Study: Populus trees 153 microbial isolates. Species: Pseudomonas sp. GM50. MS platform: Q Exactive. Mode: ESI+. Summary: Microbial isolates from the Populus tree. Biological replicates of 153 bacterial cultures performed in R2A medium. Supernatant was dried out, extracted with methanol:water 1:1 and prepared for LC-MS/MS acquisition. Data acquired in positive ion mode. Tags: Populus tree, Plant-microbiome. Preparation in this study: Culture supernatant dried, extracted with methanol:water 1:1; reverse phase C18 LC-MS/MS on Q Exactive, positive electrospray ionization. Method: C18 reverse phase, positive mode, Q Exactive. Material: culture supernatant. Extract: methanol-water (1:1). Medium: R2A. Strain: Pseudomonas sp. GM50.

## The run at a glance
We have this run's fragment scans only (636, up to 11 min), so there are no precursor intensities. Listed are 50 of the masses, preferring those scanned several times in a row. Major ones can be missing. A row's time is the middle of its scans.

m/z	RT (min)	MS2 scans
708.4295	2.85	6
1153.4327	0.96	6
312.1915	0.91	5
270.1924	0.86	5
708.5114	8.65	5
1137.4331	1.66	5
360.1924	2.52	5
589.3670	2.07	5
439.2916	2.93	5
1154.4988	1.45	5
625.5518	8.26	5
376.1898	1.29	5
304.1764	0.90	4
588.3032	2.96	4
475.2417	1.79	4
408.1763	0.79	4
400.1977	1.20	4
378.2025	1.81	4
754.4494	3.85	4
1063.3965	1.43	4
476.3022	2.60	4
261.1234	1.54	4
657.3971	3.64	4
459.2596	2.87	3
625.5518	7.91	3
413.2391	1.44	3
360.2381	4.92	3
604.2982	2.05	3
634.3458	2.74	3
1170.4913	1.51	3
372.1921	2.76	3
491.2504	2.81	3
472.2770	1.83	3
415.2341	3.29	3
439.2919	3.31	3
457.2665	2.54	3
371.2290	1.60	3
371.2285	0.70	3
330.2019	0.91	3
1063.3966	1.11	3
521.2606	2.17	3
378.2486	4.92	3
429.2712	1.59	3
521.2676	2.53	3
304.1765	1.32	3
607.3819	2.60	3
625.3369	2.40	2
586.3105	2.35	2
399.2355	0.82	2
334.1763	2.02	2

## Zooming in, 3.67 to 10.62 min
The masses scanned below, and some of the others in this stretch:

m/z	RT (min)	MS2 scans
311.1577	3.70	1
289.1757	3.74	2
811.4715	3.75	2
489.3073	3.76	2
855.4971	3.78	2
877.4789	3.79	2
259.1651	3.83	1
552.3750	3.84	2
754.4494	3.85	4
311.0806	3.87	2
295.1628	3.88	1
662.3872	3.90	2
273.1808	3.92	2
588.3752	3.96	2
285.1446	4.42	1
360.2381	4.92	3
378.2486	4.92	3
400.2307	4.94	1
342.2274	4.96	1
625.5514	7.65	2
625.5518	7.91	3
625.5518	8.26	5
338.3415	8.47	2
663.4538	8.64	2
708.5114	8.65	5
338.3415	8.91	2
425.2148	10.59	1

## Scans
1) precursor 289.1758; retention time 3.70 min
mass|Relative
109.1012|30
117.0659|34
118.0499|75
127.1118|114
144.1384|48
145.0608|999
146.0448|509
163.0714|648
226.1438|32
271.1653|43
Ion C13H25N2O5+, likely [M+H]+ of C13H24N2O5; structure open. Confidence 0.99. Likely class: Carboxylic acids and derivatives.
Structure candidates for C13H24N2O5 [M+H]+, most likely first: 0.08 CCCCCCCC(=O)NC(CC(O)C(N)=O)C(=O)O (in silico) | 0.05 CCCCCCCC(=O)NC(C(=O)O)C(O)CC(N)=O (in silico) | 0.87 other
Annotated peaks: 271.1653: C13H23N2O4+ (H2O lost) | 163.0714: C5H11N2O4+ | 146.0448: C5H8NO4+ | 145.0608: C5H9N2O3+ | 144.1384: C8H18NO+ | 127.1118: C8H15O+ | 118.0499: C4H8NO3+

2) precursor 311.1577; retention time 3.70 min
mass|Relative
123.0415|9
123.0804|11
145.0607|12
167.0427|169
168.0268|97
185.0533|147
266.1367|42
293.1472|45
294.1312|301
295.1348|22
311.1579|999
Comes out with scan 1, and the two masses fit one molecule, C13H24N2O5, as [M+H]+ there and [M+Na]+ here. The ion is then C13H24N2NaO5+.
Annotated peaks: 311.1579: C13H24N2NaO5+ (precursor) | 294.1312: C13H21NNaO5+ (NH3 lost) | 293.1472: C13H22N2NaO4+ (H2O lost) | 266.1367: C12H21NNaO4+ (CH3NO lost) | 185.0533: C5H10N2NaO4+ | 168.0268: C5H7NNaO4+ | 167.0427: C5H8N2NaO3+ | 145.0607: C5H9N2O3+

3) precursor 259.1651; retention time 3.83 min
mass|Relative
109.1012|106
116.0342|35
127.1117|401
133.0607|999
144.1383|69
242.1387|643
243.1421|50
Level 3: C12H22N2O4 | [M+H]+ | CCCCCCCC(=O)NC(CC(N)=O)C(=O)O or isomer.
Annotated peaks: 242.1387: C12H20NO4+ (NH3 lost) | 144.1383: C8H18NO+ | 133.0607: C4H9N2O3+ | 127.1117: C8H15O+ | 116.0342: C4H6NO3+ | 109.1012: C8H13+

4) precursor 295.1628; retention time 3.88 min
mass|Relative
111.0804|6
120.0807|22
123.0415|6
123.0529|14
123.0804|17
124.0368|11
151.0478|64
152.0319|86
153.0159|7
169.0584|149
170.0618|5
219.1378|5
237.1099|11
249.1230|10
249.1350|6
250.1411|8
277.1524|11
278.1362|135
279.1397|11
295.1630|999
Ion C13H24N2NaO4+, likely [M+Na]+ of C13H24N2O4; structure open. Confidence 0.98. Likely class: Carboxylic acids and derivatives.
Structure candidates for C13H24N2O4 [M+Na]+, most likely first: 0.21 N-octanoylglutamine, CCCCCCCC(=O)NC(CCC(N)=O)C(=O)O | 0.79 other
Annotated peaks: 295.1630: C13H24N2NaO4+ (precursor) | 278.1362: C13H21NNaO4+ (NH3 lost) | 277.1524: C13H22N2NaO3+ (H2O lost) | 250.1411: C12H21NNaO3+ (CH3NO lost) | 237.1099: C11H18NaO4+ (C2H6N2 lost) | 169.0584: C5H10N2NaO3+ | 153.0159: C5H6NaO4+ | 152.0319: C5H7NNaO3+ | 151.0478: C5H8N2NaO2+ | 124.0368: C4H7NNaO2+ | 123.0804: C8H11O+ | 123.0529: C4H8N2NaO+ | 120.0807: C8H10N+ | 111.0804: C7H11O+

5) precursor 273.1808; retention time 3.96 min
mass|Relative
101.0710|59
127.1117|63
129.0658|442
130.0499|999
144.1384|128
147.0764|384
Elutes with scan 4, and the two masses fit one molecule, C13H24N2O4, as [M+Na]+ there and [M+H]+ here. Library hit: CCCCCCCC(=O)NC(CCC(N)=O)C(=O)O; C13H24N2O4; [M+H]+.
Annotated peaks: 147.0764: C5H11N2O3+ | 144.1384: C8H18NO+ | 130.0499: C5H8NO3+ | 129.0658: C5H9N2O2+ | 127.1117: C8H15O+ | 101.0710: C4H9N2O+

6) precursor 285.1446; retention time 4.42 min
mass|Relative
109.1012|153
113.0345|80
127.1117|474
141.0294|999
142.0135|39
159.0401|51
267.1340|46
Ion formula C13H21N2O5+; adduct and structure open. Confidence 0.99.
Annotated peaks: 267.1340: C13H19N2O4+ (H2O lost) | 159.0401: C5H7N2O4+ | 141.0294: C5H5N2O3+ | 127.1117: C8H15O+ | 113.0345: C4H5N2O2+ | 109.1012: C8H13+

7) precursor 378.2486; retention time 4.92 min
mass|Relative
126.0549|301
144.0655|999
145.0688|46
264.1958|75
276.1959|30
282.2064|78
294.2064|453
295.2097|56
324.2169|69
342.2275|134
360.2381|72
Ion C18H36NO7+, likely [M+H]+ of C18H35NO7; structure open. Confidence 0.98.
Structure candidates for C18H35NO7 [M+H]+, most likely first: 0.15 CCCCCCCCCC(O)CC(=O)NC1C(O)OC(CO)C(O)C1O (in silico) | 0.09 CCCCCCCCCC(O)CC(=O)NC(C=O)C(O)C(O)C(O)CO | 0.03 CCCCCCCCCCC(O)C(=O)NC1C(O)OC(CO)C(O)C1O (in silico) | 0.73 other
Annotated peaks: 360.2381: C18H34NO6+ (H2O lost) | 342.2275: C18H32NO5+ (2 H2O lost) | 324.2169: C18H30NO4+ (3 H2O lost) | 294.2064: C17H28NO3+ | 282.2064: C16H28NO3+ | 264.1958: C16H26NO2+ | 144.0655: C6H10NO3+ | 126.0549: C6H8NO2+

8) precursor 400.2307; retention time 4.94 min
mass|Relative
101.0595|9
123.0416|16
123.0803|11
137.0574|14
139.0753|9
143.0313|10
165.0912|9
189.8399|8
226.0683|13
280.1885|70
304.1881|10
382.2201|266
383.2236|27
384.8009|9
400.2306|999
Elutes with scan 7, and together they fit one molecule, C18H35NO7, as [M+H]+ there and [M+Na]+ here. So this ion is probably C18H35NNaO7+.
Structure candidates for C18H35NO7 [M+Na]+, most likely first: 0.14 CCCCCCCCCC(O)CC(=O)NC(C=O)C(O)C(O)C(O)CO | 0.05 CCCCCCCCCC(O)CC(=O)NC1C(O)OC(CO)C(O)C1O (in silico) | 0.81 other
Annotated peaks: 400.2306: C18H35NNaO7+ (precursor) | 382.2201: C18H33NNaO6+ (H2O lost) | 280.1885: C14H27NNaO3+ | 226.0683: C8H13NNaO5+ | 137.0574: C6H10NaO2+ | 123.0803: C8H11O+ | 123.0416: C5H8NaO2+

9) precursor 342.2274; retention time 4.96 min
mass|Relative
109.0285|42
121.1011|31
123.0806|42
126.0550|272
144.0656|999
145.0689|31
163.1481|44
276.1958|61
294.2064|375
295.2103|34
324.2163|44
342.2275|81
Elutes with scan 7, and together they fit one molecule, C18H35NO7, as [M+H]+ there and [M+H-2H2O]+ here. That would make the ion C18H32NO5+.
Annotated peaks: 342.2275: C18H32NO5+ (precursor) | 324.2163: C18H30NO4+ (H2O lost) | 294.2064: C17H28NO3+ (CH4O2 lost) | 276.1958: C17H26NO2+ | 163.1481: C12H19+ | 144.0656: C6H10NO3+ | 126.0550: C6H8NO2+ | 123.0806: C8H11O+ | 109.0285: C6H5O2+

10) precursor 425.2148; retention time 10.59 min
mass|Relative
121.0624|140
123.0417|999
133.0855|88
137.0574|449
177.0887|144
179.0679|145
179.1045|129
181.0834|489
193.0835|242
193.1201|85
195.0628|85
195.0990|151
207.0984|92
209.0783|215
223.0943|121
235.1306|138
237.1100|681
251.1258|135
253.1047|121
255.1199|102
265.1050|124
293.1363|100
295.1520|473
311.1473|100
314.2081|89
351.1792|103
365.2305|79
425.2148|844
Ion C20H34NaO8+, likely [M+Na]+ of C20H34O8; structure open. Confidence 0.89.
Annotated peaks: 425.2148: C20H34NaO8+ (precursor) | 311.1473: C14H24NaO6+ | 295.1520: C14H24NaO5+ | 293.1363: C14H22NaO5+ | 265.1050: C12H18NaO5+ | 255.1199: C11H20NaO5+ | 253.1047: C11H18NaO5+ | 251.1258: C12H20NaO4+ | 237.1100: C11H18NaO4+ | 235.1306: C12H20NaO3+ | 223.0943: C10H16NaO4+ | 209.0783: C9H14NaO4+ | 207.0984: C10H16NaO3+ | 195.0990: C9H16NaO3+ | 195.0628: C8H12NaO4+ | 193.1201: C10H18NaO2+ | 193.0835: C9H14NaO3+ | 181.0834: C8H14NaO3+ | 179.1045: C9H16NaO2+ | 179.0679: C8H12NaO3+ | 177.0887: C9H14NaO2+ | 137.0574: C6H10NaO2+ | 133.0855: C6H13O3+ | 123.0417: C5H8NaO2+ | 121.0624: C6H10NaO+

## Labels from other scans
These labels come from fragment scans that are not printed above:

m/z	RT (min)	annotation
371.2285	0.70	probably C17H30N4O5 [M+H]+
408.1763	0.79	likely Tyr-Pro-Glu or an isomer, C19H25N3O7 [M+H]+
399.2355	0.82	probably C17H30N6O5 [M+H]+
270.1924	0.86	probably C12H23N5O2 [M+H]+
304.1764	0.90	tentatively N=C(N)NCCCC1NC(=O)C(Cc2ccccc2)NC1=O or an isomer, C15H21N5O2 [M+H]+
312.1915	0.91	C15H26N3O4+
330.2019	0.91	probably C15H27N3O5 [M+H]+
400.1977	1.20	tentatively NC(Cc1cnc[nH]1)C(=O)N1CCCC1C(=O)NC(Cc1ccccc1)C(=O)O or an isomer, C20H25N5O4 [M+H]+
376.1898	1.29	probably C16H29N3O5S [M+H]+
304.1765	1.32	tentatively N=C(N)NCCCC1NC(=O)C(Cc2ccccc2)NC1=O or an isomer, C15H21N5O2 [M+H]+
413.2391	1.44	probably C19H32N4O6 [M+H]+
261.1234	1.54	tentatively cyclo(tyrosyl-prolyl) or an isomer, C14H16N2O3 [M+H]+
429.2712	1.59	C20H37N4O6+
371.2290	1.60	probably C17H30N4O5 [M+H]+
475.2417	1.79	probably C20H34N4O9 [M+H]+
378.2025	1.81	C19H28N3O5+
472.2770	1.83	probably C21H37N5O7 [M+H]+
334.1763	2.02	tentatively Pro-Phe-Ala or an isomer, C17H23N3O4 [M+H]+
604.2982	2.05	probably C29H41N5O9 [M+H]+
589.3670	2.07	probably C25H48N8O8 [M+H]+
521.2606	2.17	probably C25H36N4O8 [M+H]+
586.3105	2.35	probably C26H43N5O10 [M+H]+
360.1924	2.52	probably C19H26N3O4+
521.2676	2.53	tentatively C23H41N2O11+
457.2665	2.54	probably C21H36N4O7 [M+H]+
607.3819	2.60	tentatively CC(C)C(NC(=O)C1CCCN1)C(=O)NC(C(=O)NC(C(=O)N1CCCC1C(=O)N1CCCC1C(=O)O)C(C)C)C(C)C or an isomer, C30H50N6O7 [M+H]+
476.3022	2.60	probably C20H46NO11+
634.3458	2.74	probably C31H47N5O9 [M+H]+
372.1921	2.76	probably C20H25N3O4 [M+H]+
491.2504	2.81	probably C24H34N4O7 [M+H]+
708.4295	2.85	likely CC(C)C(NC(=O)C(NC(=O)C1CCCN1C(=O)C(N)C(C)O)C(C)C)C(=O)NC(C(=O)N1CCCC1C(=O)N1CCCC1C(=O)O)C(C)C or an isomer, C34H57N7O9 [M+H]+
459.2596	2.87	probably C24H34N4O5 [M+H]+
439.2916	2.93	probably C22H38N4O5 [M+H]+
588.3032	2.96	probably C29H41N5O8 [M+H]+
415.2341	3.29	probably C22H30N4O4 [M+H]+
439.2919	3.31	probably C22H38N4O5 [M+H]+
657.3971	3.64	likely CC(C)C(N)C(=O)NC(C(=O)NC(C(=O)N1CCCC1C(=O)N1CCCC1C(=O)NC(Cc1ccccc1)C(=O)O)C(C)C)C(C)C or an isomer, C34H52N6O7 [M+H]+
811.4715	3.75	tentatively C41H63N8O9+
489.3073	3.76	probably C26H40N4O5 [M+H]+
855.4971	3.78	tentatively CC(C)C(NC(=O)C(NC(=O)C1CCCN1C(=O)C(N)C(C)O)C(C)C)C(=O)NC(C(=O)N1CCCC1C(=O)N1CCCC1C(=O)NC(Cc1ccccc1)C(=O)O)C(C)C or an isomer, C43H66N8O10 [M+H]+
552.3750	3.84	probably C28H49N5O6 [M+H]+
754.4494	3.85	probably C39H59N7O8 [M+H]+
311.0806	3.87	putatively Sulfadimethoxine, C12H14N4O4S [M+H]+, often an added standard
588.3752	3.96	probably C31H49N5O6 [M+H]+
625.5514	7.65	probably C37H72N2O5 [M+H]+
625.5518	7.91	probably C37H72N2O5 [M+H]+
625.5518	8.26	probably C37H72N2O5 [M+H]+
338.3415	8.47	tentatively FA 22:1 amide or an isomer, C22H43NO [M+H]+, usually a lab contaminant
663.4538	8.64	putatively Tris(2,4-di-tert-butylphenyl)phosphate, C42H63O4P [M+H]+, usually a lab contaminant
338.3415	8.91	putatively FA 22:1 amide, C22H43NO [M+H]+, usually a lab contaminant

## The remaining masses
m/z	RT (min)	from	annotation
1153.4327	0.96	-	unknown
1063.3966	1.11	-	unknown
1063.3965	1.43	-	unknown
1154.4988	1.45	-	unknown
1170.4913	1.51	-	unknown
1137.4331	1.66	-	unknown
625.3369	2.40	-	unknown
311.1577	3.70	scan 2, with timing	probably [M+Na]+ of the molecule that gives 289.1757 (C13H24N2O5)
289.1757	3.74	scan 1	probably C13H24N2O5 [M+H]+
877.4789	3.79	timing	probably [M+Na]+ of the molecule that gives 855.4971 (C43H66N8O10)
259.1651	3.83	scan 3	tentatively CCCCCCCC(=O)NC(CC(N)=O)C(=O)O or an isomer, C12H22N2O4 [M+H]+
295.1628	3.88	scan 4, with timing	probably [M+Na]+ of the molecule that gives 273.1808 (putatively CCCCCCCC(=O)NC(CCC(N)=O)C(=O)O)
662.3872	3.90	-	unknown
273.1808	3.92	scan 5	putatively CCCCCCCC(=O)NC(CCC(N)=O)C(=O)O, C13H24N2O4 [M+H]+
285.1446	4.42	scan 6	C13H21N2O5+
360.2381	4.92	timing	probably [M+H-H2O]+ of the molecule that gives 378.2486 (C18H35NO7)
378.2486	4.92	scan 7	probably C18H35NO7 [M+H]+
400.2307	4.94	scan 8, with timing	probably [M+Na]+ of the molecule that gives 378.2486 (C18H35NO7)
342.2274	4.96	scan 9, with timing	probably [M+H-2H2O]+ of the molecule that gives 378.2486 (C18H35NO7)
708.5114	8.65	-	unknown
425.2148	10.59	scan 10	probably C20H34O8 [M+Na]+

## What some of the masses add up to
- At 3.74 min, 2 masses probably come from one molecule, C13H24N2O5: 289.1757 [M+H]+ and 311.1577 [M+Na]+.
- At 3.78 min, 2 masses probably come from one molecule, tentatively CC(C)C(NC(=O)C(NC(=O)C1CCCN1C(=O)C(N)C(C)O)C(C)C)C(=O)NC(C(=O)N1CCCC1C(=O)N1CCCC1C(=O)NC(Cc1ccccc1)C(=O)O)C(C)C or an isomer (C43H66N8O10): 855.4971 [M+H]+ and 877.4789 [M+Na]+.
- At 3.92 min, 2 masses probably come from one molecule, putatively CCCCCCCC(=O)NC(CCC(N)=O)C(=O)O (C13H24N2O4): 273.1808 [M+H]+ and 295.1628 [M+Na]+.
- At 4.92 min, 4 masses probably come from one molecule, C18H35NO7: 378.2486 [M+H]+, 400.2307 [M+Na]+, 360.2381 [M+H-H2O]+ and 342.2274 [M+H-2H2O]+.